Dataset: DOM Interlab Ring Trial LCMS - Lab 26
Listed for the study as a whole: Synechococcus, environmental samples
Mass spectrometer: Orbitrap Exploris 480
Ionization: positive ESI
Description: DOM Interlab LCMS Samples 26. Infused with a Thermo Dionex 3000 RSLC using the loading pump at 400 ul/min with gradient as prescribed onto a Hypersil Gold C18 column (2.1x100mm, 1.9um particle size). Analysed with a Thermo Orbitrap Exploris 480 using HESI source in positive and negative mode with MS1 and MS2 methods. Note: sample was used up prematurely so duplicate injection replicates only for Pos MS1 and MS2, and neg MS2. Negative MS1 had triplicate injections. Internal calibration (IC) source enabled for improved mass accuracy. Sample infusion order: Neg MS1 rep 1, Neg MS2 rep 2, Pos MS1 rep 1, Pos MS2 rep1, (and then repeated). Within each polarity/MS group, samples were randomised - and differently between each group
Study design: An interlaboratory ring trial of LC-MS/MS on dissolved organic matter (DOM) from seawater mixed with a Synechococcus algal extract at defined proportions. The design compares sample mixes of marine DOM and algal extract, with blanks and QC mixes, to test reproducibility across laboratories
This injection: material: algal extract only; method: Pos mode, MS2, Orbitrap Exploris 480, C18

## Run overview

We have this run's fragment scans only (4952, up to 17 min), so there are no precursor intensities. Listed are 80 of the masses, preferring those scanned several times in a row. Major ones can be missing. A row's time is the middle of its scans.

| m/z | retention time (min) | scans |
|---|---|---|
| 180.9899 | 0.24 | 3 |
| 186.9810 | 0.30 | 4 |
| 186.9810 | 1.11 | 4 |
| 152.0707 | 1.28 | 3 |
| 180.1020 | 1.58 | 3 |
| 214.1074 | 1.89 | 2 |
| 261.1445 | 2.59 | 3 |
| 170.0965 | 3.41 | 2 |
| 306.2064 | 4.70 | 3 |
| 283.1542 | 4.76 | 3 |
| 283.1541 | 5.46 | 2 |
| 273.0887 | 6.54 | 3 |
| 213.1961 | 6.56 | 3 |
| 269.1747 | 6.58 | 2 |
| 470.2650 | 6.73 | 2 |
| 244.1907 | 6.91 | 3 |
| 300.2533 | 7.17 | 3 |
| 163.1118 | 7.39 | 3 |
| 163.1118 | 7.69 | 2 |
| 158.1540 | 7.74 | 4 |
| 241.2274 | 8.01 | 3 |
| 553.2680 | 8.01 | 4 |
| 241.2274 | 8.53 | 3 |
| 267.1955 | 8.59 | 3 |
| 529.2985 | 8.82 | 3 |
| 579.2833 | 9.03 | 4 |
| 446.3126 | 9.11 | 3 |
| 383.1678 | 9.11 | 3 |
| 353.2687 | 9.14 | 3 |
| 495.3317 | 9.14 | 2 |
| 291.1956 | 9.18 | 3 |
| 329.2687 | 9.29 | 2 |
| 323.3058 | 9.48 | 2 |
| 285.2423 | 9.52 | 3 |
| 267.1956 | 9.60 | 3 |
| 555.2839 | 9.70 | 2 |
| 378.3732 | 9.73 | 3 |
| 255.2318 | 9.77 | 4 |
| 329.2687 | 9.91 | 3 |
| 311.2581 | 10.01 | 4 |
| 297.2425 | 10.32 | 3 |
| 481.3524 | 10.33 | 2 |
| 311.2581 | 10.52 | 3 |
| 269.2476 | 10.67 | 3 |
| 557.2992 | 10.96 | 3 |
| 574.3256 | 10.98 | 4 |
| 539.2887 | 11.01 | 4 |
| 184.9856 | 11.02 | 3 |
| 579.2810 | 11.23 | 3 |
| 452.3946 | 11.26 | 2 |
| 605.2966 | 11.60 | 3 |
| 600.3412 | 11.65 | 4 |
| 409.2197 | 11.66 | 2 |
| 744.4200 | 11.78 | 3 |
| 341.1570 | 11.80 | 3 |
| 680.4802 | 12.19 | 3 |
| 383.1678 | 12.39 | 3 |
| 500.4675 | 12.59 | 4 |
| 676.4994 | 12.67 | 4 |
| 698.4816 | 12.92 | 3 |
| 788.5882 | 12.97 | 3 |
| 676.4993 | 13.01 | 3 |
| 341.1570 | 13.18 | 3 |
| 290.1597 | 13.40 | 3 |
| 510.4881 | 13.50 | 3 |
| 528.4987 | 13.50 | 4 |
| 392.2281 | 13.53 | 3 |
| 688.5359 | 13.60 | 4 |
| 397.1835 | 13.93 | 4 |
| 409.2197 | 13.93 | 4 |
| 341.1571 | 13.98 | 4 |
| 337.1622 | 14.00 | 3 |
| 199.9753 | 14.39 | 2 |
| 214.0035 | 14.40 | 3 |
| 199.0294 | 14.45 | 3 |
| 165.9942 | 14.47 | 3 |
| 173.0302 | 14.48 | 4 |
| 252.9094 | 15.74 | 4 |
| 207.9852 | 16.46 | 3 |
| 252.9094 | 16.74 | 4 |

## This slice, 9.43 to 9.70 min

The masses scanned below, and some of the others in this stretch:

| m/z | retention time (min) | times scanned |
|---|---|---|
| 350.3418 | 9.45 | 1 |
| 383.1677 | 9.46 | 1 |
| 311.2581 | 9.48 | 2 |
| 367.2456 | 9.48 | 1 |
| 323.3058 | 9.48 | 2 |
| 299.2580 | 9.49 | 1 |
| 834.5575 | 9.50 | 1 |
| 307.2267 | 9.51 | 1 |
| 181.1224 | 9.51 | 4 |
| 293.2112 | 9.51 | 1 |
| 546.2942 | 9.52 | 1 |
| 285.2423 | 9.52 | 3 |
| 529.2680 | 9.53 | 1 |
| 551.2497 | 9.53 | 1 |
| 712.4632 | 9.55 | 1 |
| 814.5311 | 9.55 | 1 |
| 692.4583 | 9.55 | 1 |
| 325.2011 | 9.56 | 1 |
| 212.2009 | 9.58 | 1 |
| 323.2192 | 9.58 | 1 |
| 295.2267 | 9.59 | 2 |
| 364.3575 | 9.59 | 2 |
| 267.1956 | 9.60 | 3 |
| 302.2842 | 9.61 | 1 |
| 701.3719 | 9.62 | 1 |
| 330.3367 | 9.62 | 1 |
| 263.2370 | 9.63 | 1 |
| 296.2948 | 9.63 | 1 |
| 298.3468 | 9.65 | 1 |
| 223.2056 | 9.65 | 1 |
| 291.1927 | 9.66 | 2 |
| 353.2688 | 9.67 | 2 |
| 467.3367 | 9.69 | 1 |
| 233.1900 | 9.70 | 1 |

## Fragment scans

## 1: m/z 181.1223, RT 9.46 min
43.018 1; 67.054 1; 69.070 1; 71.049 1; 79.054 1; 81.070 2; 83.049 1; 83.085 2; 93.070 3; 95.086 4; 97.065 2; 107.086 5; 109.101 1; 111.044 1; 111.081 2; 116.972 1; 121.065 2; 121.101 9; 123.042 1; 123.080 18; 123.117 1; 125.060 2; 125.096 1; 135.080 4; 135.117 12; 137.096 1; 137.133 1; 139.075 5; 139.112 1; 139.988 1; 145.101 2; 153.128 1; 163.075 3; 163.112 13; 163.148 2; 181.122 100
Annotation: Composition C11H17O2+; not identified further. (p = 1.00).
Peaks:
43.018 = C2H3O+
67.054 = C5H7+
69.070 = C5H9+
79.054 = C6H7+
81.070 = C6H9+
83.049 = C5H7O+
83.085 = C6H11+
93.070 = C7H9+
95.086 = C7H11+
97.065 = C6H9O+
107.086 = C8H11+
109.101 = C8H13+
111.044 = C6H7O2+
111.081 = C7H11O+
121.065 = C8H9O+
121.101 = C9H13+
123.080 = C8H11O+
123.117 = C9H15+
125.060 = C7H9O2+
125.096 = C8H13O+
135.080 = C9H11O+
135.117 = C10H15+
137.096 = C9H13O+
137.133 = C10H17+
139.075 = C8H11O2+
145.101 = C11H13+
153.128 = C10H17O+
163.112 = C11H15O+
181.122 = C11H17O2+ precursor

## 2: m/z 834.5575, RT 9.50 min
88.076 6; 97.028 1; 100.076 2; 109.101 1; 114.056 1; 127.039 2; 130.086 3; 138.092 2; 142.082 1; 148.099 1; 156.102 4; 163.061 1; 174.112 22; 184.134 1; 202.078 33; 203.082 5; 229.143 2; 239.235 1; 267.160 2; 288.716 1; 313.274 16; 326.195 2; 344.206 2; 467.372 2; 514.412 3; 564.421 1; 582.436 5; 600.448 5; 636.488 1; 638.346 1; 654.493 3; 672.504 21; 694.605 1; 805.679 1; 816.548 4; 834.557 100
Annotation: Precursor loses H2O to 816.548, C6H10O5 to 672.504. Low-mass fragments fit 174.112 C8H16NO3+, 156.102 C8H14NO2+, 138.092 C8H12NO+, 130.086 C6H12NO2+, 127.039 C6H7O3+, 100.076 C5H10NO+, 88.076 C4H10NO+.

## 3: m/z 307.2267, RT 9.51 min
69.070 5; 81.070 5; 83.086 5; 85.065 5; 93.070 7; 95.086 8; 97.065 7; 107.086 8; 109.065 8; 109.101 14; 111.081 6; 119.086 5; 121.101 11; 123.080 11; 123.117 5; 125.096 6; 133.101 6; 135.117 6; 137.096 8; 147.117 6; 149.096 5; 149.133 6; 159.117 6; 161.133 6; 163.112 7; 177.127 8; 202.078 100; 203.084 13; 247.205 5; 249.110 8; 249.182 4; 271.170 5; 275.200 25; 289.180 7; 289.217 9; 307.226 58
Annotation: Composition C19H31O3+; not identified further.

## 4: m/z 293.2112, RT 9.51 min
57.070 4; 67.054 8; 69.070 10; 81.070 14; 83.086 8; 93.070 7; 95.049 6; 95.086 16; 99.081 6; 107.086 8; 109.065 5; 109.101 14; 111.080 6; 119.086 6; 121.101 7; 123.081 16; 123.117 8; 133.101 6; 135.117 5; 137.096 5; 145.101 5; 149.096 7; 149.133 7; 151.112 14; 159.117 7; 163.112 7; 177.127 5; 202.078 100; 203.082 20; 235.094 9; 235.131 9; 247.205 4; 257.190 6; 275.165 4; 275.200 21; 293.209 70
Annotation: Precursor loses H2O to 275.200. Low-mass fragments fit 163.112 C11H15O+, 159.117 C12H15+, 151.112 C10H15O+, 149.133 C11H17+, 149.096 C10H13O+, 137.096 C9H13O+, 133.101 C10H13+, 123.117 C9H15+, 123.081 C8H11O+, 121.101 C9H13+, 119.086 C9H11+, 111.080 C7H11O+, 109.101 C8H13+, 107.086 C8H11+, 99.081 C6H11O+, 95.086 C7H11+, 95.049 C6H7O+, 93.070 C7H9+, 83.086 C6H11+, 81.070 C6H9+, 69.070 C5H9+, 67.054 C5H7+.

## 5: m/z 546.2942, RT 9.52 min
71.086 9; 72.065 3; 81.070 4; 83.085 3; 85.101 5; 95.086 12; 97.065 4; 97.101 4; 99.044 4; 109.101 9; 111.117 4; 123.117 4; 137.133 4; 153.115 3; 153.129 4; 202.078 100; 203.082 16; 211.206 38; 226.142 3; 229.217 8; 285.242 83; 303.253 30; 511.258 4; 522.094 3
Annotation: A weak lead: SQMG 14:0, C23H44O11S, [M+NH4]+. Another ion of the same compound would help confirm this. (p = 0.68).
Peaks:
71.086 = C5H11+
81.070 = C6H9+
85.101 = C6H13+
95.086 = C7H11+
97.065 = C6H9O+
109.101 = C8H13+
137.133 = C10H17+
211.206 = C14H27O+
229.217 = C14H29O2+
285.242 = C17H33O3+
303.253 = C17H35O4+
511.258 = C23H43O10S+

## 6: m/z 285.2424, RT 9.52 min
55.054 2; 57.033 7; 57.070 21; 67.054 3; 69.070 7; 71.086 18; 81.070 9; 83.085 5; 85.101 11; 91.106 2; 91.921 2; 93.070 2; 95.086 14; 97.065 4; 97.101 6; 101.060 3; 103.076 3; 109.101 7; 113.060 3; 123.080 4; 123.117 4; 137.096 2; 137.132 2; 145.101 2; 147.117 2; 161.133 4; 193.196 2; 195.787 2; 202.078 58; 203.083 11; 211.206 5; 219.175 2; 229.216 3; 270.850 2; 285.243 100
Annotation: Composition C17H33O3+; not identified further. (p = 0.99).
Peaks:
57.033 = C3H5O+
57.070 = C4H9+
67.054 = C5H7+
69.070 = C5H9+
71.086 = C5H11+
81.070 = C6H9+
83.085 = C6H11+
85.101 = C6H13+
95.086 = C7H11+
97.065 = C6H9O+
97.101 = C7H13+
101.060 = C5H9O2+
103.076 = C5H11O2+
109.101 = C8H13+
113.060 = C6H9O2+
123.080 = C8H11O+
123.117 = C9H15+
211.206 = C14H27O+
229.216 = C14H29O2+
285.243 = C17H33O3+ precursor

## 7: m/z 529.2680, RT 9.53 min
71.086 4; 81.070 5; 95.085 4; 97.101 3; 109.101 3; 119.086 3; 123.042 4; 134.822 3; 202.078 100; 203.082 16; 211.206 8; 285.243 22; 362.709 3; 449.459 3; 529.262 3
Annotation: Elutes with scan 5, and together they fit one molecule, C23H44O11S, as [M+NH4]+ there and [M+H]+ here. Probably SQMG 14:0, C23H44O11S, as [M+H]+. Another ion of the same compound would help confirm this. (p = 0.71).
Peaks:
81.070 = C6H9+
211.206 = C14H27O+
285.243 = C17H33O3+
529.262 = C23H45O11S+ precursor

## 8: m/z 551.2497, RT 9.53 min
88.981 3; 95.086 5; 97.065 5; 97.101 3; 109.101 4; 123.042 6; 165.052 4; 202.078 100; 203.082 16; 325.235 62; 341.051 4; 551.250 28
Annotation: Comes out with scan 7, and the two masses fit one molecule, C23H44O11S, as [M+H]+ there and [M+Na]+ here. Probably SQMG 14:0, C23H44O11S, as [M+Na]+. This scan alone may not settle the call. (p = 0.74).
Peaks:
95.086 = C7H11+
97.065 = C6H9O+
123.042 = C5H8NaO2+
325.235 = C17H34NaO4+
551.250 = C23H44NaO11S+ precursor

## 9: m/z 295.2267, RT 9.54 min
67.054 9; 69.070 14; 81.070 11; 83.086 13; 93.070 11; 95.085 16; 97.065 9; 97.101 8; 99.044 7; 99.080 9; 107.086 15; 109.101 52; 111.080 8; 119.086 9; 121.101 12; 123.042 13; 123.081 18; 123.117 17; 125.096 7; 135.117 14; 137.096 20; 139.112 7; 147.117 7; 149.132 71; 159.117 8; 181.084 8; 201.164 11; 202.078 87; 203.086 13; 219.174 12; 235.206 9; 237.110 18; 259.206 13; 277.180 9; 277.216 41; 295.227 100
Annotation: Likely formula C18H30O3 ([M+H]+, ion C18H31O3+). (p = 0.89).
Peaks:
67.054 = C5H7+
69.070 = C5H9+
81.070 = C6H9+
83.086 = C6H11+
93.070 = C7H9+
95.085 = C7H11+
97.065 = C6H9O+
97.101 = C7H13+
99.044 = C5H7O2+
99.080 = C6H11O+
107.086 = C8H11+
109.101 = C8H13+
111.080 = C7H11O+
119.086 = C9H11+
121.101 = C9H13+
123.081 = C8H11O+
123.117 = C9H15+
125.096 = C8H13O+
135.117 = C10H15+
137.096 = C9H13O+
139.112 = C9H15O+
147.117 = C11H15+
149.132 = C11H17+
159.117 = C12H15+
201.164 = C15H21+
219.174 = C15H23O+
235.206 = C16H27O+
259.206 = C18H27O+
277.216 = C18H29O2+
295.227 = C18H31O3+ precursor

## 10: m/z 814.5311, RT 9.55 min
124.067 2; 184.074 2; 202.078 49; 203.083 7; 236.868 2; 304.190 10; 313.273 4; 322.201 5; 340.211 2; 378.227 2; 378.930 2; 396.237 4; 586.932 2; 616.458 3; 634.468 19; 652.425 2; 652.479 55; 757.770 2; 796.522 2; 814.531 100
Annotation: Best ion formula, uncertain: C43H76NO13+. (p = 0.54).
Peaks:
304.190 = C18H26NO3+
313.273 = C19H37O3+
322.201 = C18H28NO4+
340.211 = C18H30NO5+
396.237 = C21H34NO6+
616.458 = C37H62NO6+
634.468 = C37H64NO7+
652.479 = C37H66NO8+
814.531 = C43H76NO13+ precursor

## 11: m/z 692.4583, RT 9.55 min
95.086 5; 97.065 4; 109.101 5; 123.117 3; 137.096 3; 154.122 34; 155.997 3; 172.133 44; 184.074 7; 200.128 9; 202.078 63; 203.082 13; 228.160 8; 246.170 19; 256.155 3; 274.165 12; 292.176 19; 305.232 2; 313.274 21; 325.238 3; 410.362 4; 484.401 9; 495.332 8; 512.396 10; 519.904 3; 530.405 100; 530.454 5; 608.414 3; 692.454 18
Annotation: Precursor loses C6H10O5 to 530.405. Low-mass fragments fit 172.133 C9H18NO2+, 154.122 C9H16NO+, 109.101 C8H13+, 95.086 C7H11+.

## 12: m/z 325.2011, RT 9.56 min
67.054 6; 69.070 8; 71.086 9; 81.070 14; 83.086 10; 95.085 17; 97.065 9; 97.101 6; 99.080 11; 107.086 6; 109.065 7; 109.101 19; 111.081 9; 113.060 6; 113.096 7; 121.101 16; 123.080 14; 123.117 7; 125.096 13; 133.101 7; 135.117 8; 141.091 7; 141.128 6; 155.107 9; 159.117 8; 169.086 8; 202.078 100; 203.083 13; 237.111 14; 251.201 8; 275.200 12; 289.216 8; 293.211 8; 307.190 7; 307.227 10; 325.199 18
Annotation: Best ion formula, uncertain: C18H29O5+. This scan alone may not settle the call.

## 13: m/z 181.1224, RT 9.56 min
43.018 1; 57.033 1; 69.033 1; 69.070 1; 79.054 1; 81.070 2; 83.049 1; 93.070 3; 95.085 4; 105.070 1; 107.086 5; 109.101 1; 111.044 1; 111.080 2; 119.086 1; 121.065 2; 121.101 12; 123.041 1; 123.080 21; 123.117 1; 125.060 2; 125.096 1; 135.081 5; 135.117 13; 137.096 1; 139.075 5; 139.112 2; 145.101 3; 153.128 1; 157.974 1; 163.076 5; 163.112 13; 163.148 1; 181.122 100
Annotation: Composition C11H17O2+; not identified further. (p = 1.00).
Peaks:
43.018 = C2H3O+
57.033 = C3H5O+
69.033 = C4H5O+
69.070 = C5H9+
79.054 = C6H7+
81.070 = C6H9+
83.049 = C5H7O+
93.070 = C7H9+
95.085 = C7H11+
107.086 = C8H11+
109.101 = C8H13+
111.044 = C6H7O2+
111.080 = C7H11O+
119.086 = C9H11+
121.065 = C8H9O+
121.101 = C9H13+
123.080 = C8H11O+
123.117 = C9H15+
125.060 = C7H9O2+
125.096 = C8H13O+
135.081 = C9H11O+
135.117 = C10H15+
137.096 = C9H13O+
139.075 = C8H11O2+
139.112 = C9H15O+
145.101 = C11H13+
153.128 = C10H17O+
163.112 = C11H15O+
181.122 = C11H17O2+ precursor

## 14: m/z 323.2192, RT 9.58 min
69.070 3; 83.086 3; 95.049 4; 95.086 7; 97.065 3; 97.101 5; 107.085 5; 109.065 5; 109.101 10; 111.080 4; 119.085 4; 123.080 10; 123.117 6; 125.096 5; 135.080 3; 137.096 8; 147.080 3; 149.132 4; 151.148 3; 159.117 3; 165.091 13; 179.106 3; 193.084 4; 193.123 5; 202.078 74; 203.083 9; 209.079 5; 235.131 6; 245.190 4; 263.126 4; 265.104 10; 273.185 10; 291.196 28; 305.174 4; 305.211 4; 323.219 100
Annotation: Composition C17H32NaO4+; not identified further. Another ion of the same compound would help confirm this.

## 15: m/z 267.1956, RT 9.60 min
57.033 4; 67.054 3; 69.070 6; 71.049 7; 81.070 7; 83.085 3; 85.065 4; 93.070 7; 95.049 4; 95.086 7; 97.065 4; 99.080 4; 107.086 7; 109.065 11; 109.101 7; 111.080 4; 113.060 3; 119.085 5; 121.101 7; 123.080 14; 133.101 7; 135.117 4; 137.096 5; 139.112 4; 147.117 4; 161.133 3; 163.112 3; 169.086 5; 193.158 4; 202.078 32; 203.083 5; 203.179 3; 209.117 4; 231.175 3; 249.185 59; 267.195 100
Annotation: Composition C16H27O3+; not identified further. (p = 1.00).
Ranked candidates for C16H26O3 [M+H]+:
COC(=O)C=C(C)CCC=C(C)CCC1OC1(C)C: 0.08
not listed: 0.92
Peaks:
57.033 = C3H5O+
67.054 = C5H7+
69.070 = C5H9+
71.049 = C4H7O+
81.070 = C6H9+
83.085 = C6H11+
85.065 = C5H9O+
93.070 = C7H9+
95.049 = C6H7O+
95.086 = C7H11+
97.065 = C6H9O+
99.080 = C6H11O+
107.086 = C8H11+
109.065 = C7H9O+
109.101 = C8H13+
111.080 = C7H11O+
113.060 = C6H9O2+
119.085 = C9H11+
121.101 = C9H13+
123.080 = C8H11O+
133.101 = C10H13+
135.117 = C10H15+
137.096 = C9H13O+
139.112 = C9H15O+
147.117 = C11H15+
161.133 = C12H17+
163.112 = C11H15O+
169.086 = C9H13O3+
193.158 = C13H21O+
203.179 = C15H23+
209.117 = C12H17O3+
231.175 = C16H23O+
249.185 = C16H25O2+
267.195 = C16H27O3+ precursor

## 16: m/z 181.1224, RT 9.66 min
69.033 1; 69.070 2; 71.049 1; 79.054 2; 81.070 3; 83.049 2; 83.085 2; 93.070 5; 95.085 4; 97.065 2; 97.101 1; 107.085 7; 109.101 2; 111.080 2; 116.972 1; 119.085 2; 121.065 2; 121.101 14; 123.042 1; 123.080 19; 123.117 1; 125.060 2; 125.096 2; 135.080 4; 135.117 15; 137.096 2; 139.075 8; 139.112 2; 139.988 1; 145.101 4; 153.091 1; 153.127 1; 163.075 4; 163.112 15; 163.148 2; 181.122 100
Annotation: Composition C11H17O2+; not identified further. (p = 1.00).
Peaks:
69.033 = C4H5O+
69.070 = C5H9+
71.049 = C4H7O+
79.054 = C6H7+
81.070 = C6H9+
83.049 = C5H7O+
83.085 = C6H11+
93.070 = C7H9+
95.085 = C7H11+
97.065 = C6H9O+
97.101 = C7H13+
107.085 = C8H11+
109.101 = C8H13+
111.080 = C7H11O+
119.085 = C9H11+
121.065 = C8H9O+
121.101 = C9H13+
123.080 = C8H11O+
123.117 = C9H15+
125.060 = C7H9O2+
125.096 = C8H13O+
135.080 = C9H11O+
135.117 = C10H15+
137.096 = C9H13O+
139.075 = C8H11O2+
139.112 = C9H15O+
145.101 = C11H13+
153.091 = C9H13O2+
153.127 = C10H17O+
163.112 = C11H15O+
181.122 = C11H17O2+ precursor

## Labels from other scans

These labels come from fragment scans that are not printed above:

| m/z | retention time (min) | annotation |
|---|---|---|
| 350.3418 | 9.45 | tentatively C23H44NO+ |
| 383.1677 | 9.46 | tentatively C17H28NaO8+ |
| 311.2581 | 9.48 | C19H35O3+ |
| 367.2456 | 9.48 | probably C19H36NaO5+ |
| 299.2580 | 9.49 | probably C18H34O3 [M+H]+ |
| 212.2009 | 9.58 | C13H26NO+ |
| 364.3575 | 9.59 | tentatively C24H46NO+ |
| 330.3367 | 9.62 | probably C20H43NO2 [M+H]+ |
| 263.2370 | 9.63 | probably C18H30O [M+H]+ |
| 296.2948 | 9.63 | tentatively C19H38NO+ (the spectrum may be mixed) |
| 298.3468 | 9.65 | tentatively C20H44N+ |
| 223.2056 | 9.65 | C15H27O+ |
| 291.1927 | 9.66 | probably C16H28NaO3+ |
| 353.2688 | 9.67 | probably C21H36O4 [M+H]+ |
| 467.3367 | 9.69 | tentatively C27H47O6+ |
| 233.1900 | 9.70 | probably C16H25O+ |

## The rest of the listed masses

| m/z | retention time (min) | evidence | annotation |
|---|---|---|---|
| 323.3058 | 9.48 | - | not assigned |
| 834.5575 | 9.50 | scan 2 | not assigned |
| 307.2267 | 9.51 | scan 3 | probably C19H31O3+ |
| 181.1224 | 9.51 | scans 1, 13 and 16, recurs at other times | C11H17O2+ (perhaps background, or a peak's tail) |
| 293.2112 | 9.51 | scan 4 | not assigned |
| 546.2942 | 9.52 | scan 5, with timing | probably [M+NH4]+ of the molecule that gives 529.2680 (likely SQMG 14:0) |
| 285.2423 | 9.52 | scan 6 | C17H33O3+ |
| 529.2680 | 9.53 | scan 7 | likely SQMG 14:0, C23H44O11S [M+H]+ |
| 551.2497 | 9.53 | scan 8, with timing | probably [M+Na]+ of the molecule that gives 529.2680 (likely SQMG 14:0) |
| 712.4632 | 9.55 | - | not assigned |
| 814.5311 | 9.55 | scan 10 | tentatively C43H76NO13+ |
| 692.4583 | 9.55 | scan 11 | not assigned |
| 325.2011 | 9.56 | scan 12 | tentatively C18H29O5+ |
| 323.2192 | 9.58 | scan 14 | probably C17H32NaO4+ |
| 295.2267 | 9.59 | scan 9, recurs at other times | probably C18H30O3 [M+H]+ (perhaps background, or a peak's tail) |
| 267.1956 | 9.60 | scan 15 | C16H27O3+ |
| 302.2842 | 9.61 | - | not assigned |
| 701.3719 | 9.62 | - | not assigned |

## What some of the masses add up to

- At 9.53 min, 3 masses probably come from one molecule, likely SQMG 14:0 (C23H44O11S): 529.2680 [M+H]+, 551.2497 [M+Na]+ and 546.2942 [M+NH4]+.